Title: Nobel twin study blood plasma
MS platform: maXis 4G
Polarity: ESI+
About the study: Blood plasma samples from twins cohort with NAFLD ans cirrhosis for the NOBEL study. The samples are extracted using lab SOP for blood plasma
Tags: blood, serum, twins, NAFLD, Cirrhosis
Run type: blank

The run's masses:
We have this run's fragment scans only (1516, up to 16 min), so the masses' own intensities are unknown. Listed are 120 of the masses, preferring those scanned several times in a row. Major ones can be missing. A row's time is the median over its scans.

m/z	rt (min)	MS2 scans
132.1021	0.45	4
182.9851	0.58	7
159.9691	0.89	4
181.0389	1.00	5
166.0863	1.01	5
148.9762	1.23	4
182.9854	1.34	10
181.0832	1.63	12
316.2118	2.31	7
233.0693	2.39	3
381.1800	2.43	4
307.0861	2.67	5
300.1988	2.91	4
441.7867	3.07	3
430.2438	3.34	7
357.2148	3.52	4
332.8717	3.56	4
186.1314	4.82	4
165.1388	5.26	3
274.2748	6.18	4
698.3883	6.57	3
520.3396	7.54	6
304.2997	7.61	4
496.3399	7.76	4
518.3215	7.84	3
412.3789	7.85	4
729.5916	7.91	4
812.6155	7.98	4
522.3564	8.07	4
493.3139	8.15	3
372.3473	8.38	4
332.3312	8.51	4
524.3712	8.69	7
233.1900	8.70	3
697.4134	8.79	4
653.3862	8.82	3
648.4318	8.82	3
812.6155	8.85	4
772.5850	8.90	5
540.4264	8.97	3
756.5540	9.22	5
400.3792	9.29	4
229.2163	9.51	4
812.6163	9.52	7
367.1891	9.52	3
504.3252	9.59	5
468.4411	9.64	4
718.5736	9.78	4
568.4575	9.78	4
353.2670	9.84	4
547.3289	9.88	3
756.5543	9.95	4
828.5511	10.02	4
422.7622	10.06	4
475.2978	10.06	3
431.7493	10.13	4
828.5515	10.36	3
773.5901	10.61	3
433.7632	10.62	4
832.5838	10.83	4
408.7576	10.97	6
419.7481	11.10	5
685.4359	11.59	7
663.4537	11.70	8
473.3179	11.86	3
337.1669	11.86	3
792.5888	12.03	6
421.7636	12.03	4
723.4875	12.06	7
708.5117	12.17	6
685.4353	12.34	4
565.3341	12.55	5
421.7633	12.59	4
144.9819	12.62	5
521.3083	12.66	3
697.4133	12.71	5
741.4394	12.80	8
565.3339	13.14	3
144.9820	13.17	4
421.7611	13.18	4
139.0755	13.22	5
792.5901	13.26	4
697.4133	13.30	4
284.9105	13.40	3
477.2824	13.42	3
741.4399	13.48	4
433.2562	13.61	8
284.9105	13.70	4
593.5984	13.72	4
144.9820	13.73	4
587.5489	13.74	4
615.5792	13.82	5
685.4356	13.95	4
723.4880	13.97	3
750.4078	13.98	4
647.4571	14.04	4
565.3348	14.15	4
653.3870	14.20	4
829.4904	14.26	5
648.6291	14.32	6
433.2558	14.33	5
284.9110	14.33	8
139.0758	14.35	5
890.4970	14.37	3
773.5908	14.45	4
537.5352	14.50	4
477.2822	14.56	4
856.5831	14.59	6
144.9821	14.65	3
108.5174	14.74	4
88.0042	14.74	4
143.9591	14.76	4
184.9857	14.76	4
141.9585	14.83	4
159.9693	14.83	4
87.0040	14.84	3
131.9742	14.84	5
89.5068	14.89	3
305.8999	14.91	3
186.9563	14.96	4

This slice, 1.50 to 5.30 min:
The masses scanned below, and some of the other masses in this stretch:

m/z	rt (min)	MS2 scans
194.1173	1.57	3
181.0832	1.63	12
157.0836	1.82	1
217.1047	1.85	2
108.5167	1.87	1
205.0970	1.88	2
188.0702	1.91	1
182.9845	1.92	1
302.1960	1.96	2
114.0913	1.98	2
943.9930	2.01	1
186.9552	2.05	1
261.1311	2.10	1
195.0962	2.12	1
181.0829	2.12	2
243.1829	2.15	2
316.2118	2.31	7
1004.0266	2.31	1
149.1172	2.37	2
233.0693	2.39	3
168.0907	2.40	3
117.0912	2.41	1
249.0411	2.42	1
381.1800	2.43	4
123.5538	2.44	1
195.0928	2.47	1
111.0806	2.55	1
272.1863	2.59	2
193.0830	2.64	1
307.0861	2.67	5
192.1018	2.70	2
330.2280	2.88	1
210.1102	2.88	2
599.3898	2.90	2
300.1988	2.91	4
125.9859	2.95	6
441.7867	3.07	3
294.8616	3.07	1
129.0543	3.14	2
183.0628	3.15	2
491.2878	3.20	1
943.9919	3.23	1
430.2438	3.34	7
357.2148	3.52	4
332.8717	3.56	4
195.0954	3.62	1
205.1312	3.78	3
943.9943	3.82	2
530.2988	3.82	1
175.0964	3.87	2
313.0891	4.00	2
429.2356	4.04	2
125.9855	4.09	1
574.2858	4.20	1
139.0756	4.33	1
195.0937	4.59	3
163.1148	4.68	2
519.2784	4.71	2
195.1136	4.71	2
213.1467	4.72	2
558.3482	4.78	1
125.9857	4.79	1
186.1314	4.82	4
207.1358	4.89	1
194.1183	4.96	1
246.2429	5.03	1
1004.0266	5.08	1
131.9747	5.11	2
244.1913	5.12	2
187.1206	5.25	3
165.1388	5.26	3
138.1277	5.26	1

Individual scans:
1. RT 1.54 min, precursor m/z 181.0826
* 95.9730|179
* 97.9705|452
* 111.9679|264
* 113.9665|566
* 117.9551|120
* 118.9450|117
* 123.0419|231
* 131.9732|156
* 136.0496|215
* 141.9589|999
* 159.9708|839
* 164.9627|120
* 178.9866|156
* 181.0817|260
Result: Reads as inorganic or metal-containing ion. This scan alone may not settle the call. Confidence 0.77.

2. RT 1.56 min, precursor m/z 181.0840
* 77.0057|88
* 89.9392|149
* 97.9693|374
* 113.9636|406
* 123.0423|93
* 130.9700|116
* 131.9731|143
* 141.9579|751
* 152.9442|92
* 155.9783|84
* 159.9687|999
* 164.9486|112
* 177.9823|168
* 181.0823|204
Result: Reads as inorganic or metal-containing ion. Confidence 0.80.

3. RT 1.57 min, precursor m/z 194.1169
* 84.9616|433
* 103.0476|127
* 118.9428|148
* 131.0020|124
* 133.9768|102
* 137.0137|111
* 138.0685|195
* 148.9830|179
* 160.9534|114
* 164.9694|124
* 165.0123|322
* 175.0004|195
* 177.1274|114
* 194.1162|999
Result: Tentative composition C11H16NO2+. This scan alone may not settle the call. Much of the strong signal is not assigned to this ion.

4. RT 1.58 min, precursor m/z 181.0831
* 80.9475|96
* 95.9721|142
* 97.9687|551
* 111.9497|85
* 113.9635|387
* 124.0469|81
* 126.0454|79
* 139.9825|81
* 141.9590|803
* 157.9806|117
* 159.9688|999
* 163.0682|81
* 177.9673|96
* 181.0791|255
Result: Reads as inorganic or metal-containing ion. Confidence 0.80.

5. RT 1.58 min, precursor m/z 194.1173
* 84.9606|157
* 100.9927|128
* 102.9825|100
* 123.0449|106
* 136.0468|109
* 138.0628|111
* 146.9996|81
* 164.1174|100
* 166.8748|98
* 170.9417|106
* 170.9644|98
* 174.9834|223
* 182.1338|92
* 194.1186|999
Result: Ion formula C11H16NO2+; adduct and structure open. This scan alone may not settle the call.

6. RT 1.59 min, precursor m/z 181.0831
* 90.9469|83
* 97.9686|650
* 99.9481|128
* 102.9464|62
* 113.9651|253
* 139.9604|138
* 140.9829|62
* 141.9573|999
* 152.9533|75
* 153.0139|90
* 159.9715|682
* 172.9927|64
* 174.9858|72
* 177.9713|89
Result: Reads as inorganic or metal-containing ion. Confidence 0.80.

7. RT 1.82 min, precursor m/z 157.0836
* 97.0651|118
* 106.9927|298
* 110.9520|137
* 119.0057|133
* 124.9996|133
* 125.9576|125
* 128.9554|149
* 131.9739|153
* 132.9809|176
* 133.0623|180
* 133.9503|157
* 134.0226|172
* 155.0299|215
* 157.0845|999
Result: Tentative composition C6H14NaO3+. This spectrum alone may not be enough to confirm it. Much of the strong signal is not assigned to this ion.

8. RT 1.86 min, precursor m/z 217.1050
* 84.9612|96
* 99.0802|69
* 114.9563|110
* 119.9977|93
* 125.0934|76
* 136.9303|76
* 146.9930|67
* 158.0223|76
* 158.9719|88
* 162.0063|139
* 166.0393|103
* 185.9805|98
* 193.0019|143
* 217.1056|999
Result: Tentative composition C8H18NaO5+. This ion alone may not settle the call.

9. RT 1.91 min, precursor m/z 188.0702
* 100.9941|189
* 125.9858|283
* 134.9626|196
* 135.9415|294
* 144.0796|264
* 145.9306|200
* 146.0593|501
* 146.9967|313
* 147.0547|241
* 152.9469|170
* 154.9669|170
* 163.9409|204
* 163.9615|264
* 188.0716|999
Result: Tentative composition C11H10NO2+. Much of the strong signal is not assigned to this ion.

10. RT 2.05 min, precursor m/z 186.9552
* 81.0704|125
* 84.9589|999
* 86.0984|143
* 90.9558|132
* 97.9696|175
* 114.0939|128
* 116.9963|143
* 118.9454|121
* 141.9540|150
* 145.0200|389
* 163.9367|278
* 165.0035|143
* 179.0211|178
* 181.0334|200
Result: Reads as inorganic or metal-containing ion. This scan alone may not settle the call. Confidence 0.75.

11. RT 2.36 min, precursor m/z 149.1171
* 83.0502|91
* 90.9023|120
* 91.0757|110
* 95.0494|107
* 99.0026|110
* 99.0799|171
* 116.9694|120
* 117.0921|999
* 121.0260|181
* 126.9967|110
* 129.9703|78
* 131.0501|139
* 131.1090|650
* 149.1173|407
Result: Ion formula C7H17O3+; adduct and structure open. This scan alone may not settle the call.

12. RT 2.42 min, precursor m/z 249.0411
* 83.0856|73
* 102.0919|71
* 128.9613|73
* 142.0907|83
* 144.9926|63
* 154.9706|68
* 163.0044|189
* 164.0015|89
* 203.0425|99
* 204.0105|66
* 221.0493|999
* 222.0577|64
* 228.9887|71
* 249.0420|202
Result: Tentative composition C12H10ClN2O2+. This scan alone may not settle the call.

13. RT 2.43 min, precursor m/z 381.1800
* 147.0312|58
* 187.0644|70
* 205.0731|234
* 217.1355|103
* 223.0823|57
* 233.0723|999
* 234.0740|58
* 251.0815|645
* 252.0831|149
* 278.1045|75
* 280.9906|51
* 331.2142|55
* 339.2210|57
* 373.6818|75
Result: Tentative composition C22H25N2O4+. This scan alone may not settle the call.

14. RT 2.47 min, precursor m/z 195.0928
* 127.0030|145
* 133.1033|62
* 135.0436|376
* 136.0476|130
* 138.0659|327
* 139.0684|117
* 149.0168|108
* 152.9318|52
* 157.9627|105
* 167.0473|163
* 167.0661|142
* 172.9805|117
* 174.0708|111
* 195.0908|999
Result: No annotation.

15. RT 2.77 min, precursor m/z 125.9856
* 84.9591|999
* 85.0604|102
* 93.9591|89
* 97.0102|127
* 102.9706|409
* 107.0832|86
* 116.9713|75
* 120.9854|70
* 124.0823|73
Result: Probably not a sample metabolite as such: calcium adduct ion, CaC3H4NO2+. Confidence 0.65.

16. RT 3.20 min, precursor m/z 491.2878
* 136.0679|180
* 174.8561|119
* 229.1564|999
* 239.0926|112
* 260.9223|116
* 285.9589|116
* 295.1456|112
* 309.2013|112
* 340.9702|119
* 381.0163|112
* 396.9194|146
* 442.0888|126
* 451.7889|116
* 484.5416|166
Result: Tentative composition C25H39N4O6+. Much of the strong signal is not assigned to this ion.

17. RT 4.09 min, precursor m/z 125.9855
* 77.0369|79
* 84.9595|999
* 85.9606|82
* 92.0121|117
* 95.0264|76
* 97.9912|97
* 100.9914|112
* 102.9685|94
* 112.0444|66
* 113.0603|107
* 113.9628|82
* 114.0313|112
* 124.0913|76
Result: Probably not a sample metabolite as such: calcium adduct ion, CaC3H4NO2+. This scan alone may not settle the call. Confidence 0.85.

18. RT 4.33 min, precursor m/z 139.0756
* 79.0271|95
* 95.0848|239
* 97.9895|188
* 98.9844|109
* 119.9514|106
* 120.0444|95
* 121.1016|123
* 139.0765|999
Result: Tentative composition C8H11O2+.

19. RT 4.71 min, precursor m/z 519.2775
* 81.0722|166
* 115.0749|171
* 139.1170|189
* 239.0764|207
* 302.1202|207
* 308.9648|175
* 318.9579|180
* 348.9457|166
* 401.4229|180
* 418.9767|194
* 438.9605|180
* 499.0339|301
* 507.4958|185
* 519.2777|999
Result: Tentative composition C23H44NaO11+. This ion alone may not settle the call. Much of the strong signal is not assigned to this ion.

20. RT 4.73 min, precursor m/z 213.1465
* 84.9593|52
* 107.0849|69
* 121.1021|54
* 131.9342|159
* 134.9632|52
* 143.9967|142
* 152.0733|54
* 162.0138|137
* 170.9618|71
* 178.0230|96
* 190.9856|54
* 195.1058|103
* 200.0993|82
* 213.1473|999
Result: No confident match or formula.

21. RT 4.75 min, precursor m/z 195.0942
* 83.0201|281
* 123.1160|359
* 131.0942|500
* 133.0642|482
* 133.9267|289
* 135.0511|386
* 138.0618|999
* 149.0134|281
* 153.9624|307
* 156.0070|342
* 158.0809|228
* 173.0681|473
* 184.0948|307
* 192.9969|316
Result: No confident match or formula.

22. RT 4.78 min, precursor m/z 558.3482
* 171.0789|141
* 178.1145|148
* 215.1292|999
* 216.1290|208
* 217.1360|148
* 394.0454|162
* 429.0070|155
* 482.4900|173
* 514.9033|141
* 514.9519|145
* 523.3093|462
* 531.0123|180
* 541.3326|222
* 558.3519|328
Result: Losses from the precursor: H2O + NH3 to 523.3093.

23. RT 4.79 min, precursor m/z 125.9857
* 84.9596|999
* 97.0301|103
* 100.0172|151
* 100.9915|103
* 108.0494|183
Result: Reads as inorganic or metal-containing ion. This scan alone may not settle the call. Confidence 0.68.

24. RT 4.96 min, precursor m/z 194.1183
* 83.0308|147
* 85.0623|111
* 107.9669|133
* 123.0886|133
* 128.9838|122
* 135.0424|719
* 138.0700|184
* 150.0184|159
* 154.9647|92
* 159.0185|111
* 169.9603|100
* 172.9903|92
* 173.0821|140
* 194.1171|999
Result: Tentative composition C11H16NO2+. This scan alone may not settle the call. Much of the strong signal is not assigned to this ion.

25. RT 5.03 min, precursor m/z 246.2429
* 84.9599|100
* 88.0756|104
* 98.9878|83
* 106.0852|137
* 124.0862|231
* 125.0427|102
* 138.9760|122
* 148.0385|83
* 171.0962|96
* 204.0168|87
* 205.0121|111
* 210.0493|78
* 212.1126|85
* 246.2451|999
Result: Unknown.

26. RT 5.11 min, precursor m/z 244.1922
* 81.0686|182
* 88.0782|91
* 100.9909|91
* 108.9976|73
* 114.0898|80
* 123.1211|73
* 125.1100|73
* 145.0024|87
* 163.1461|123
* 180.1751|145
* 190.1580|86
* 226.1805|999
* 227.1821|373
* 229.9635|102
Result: Ion formula C13H26NO3+; adduct and structure open. This scan alone may not settle the call. Confidence 0.97.
Peak formulas, by exact mass: m/z 180.1751 C12H22N+ | m/z 190.1580 C13H20N+ | m/z 226.1805 C13H24NO2+

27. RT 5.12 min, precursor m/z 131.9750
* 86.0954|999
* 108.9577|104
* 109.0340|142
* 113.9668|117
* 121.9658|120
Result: Probably not a sample metabolite as such: iron adduct ion, FeC2H6NO2+. This scan alone may not settle the call. Confidence 0.93.

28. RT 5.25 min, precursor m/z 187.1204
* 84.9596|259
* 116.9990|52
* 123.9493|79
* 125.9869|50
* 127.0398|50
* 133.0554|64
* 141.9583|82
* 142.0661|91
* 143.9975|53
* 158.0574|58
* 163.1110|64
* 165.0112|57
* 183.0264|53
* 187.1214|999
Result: Ion formula C10H16N2Na+; adduct and structure open. This ion alone may not settle the call.

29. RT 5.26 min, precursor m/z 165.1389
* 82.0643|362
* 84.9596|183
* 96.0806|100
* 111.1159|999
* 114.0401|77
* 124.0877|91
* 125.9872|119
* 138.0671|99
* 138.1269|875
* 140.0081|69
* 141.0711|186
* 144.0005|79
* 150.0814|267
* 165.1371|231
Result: Ion formula C10H17N2+; adduct and structure open. This scan alone may not settle the call. Confidence 0.91.
Candidates for C10H16N2 [M+H]+, with the chance of each: 0.08 2,2,5,5-tetramethylhexanedinitrile, CC(C)(C#N)CCC(C)(C)C#N | 0.06 2,5-diisocyano-2,5-dimethylhexane, [C-]#[N+]C(C)(C)CCC(C)(C)[N+]#[C-] | 0.86 something else
Peak formulas, by exact mass: m/z 82.0643 C5H8N+ | m/z 96.0806 C6H10N+ | m/z 111.1159 C8H15+ | m/z 138.1269 C9H16N+ | m/z 165.1371 precursor

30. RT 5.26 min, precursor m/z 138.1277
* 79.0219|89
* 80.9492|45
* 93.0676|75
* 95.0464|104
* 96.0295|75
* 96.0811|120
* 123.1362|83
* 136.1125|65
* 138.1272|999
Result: [M+H]+ of C9H15N; best candidate, uncertain: Triallylamine, C=CCN(CC=C)CC=C.

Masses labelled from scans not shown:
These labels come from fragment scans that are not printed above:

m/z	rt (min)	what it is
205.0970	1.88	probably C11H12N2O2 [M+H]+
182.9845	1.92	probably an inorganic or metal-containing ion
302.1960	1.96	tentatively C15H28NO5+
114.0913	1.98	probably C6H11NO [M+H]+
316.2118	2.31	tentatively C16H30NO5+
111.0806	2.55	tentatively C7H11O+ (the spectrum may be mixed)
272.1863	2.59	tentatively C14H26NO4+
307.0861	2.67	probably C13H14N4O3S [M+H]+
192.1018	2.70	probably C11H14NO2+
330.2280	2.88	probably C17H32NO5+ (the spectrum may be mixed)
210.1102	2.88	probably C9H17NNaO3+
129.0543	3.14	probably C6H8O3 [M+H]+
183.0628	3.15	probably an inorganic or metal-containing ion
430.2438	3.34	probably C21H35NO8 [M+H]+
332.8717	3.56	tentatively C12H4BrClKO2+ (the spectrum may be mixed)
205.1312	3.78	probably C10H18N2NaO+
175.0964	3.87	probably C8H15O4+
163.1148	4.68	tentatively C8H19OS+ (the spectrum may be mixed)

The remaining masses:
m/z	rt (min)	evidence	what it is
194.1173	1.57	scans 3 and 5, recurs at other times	tentatively C11H16NO2+ (the spectrum may be mixed) (perhaps background, or a peak's tail)
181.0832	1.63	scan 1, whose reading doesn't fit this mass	not assigned
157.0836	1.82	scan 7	tentatively C6H14NaO3+ (the spectrum may be mixed)
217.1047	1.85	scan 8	tentatively C8H18NaO5+
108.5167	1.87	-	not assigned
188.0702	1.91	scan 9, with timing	probably [M+H-NH3]+ of the molecule that gives 205.0970 (C11H12N2O2)
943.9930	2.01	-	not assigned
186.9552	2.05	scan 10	probably an inorganic or metal-containing ion
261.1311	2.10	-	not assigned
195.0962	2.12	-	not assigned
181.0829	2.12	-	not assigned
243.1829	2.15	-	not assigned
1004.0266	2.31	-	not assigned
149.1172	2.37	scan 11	probably C7H17O3+
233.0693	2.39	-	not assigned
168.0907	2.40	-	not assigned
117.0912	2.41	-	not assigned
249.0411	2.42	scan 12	tentatively C12H10ClN2O2+
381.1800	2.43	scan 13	tentatively C22H25N2O4+
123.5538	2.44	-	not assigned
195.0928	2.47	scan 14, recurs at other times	not assigned (perhaps background, or a peak's tail)
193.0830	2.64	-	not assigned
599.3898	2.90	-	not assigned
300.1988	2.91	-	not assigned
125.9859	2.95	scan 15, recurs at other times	probably a calcium adduct ion (perhaps background, or a peak's tail)
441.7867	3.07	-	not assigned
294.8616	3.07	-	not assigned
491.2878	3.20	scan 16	tentatively C25H39N4O6+ (the spectrum may be mixed)
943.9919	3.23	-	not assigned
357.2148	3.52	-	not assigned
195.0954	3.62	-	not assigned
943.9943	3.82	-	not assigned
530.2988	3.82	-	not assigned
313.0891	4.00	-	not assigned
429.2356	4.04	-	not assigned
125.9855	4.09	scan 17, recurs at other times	probably a calcium adduct ion (perhaps background, or a peak's tail)
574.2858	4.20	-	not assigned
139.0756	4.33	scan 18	tentatively C8H11O2+
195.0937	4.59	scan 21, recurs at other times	not assigned (perhaps background, or a peak's tail)
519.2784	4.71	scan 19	tentatively C23H44NaO11+ (the spectrum may be mixed)
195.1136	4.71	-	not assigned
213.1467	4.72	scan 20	not assigned
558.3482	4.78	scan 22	not assigned
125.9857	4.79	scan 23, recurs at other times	probably an inorganic or metal-containing ion (perhaps background, or a peak's tail)
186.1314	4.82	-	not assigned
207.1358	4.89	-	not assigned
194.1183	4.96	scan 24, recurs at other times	tentatively C11H16NO2+ (the spectrum may be mixed) (perhaps background, or a peak's tail)
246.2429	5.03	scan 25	not assigned
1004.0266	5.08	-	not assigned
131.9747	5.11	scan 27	probably an iron adduct ion
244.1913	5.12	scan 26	probably C13H26NO3+
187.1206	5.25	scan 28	probably C10H16N2Na+
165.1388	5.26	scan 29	probably C10H17N2+
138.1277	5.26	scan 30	tentatively Triallylamine, C9H15N [M+H]+, usually a lab contaminant

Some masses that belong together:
- At 1.88 min, 2 masses probably come from one molecule, C11H12N2O2: 205.0970 [M+H]+ and 188.0702 [M+H-NH3]+.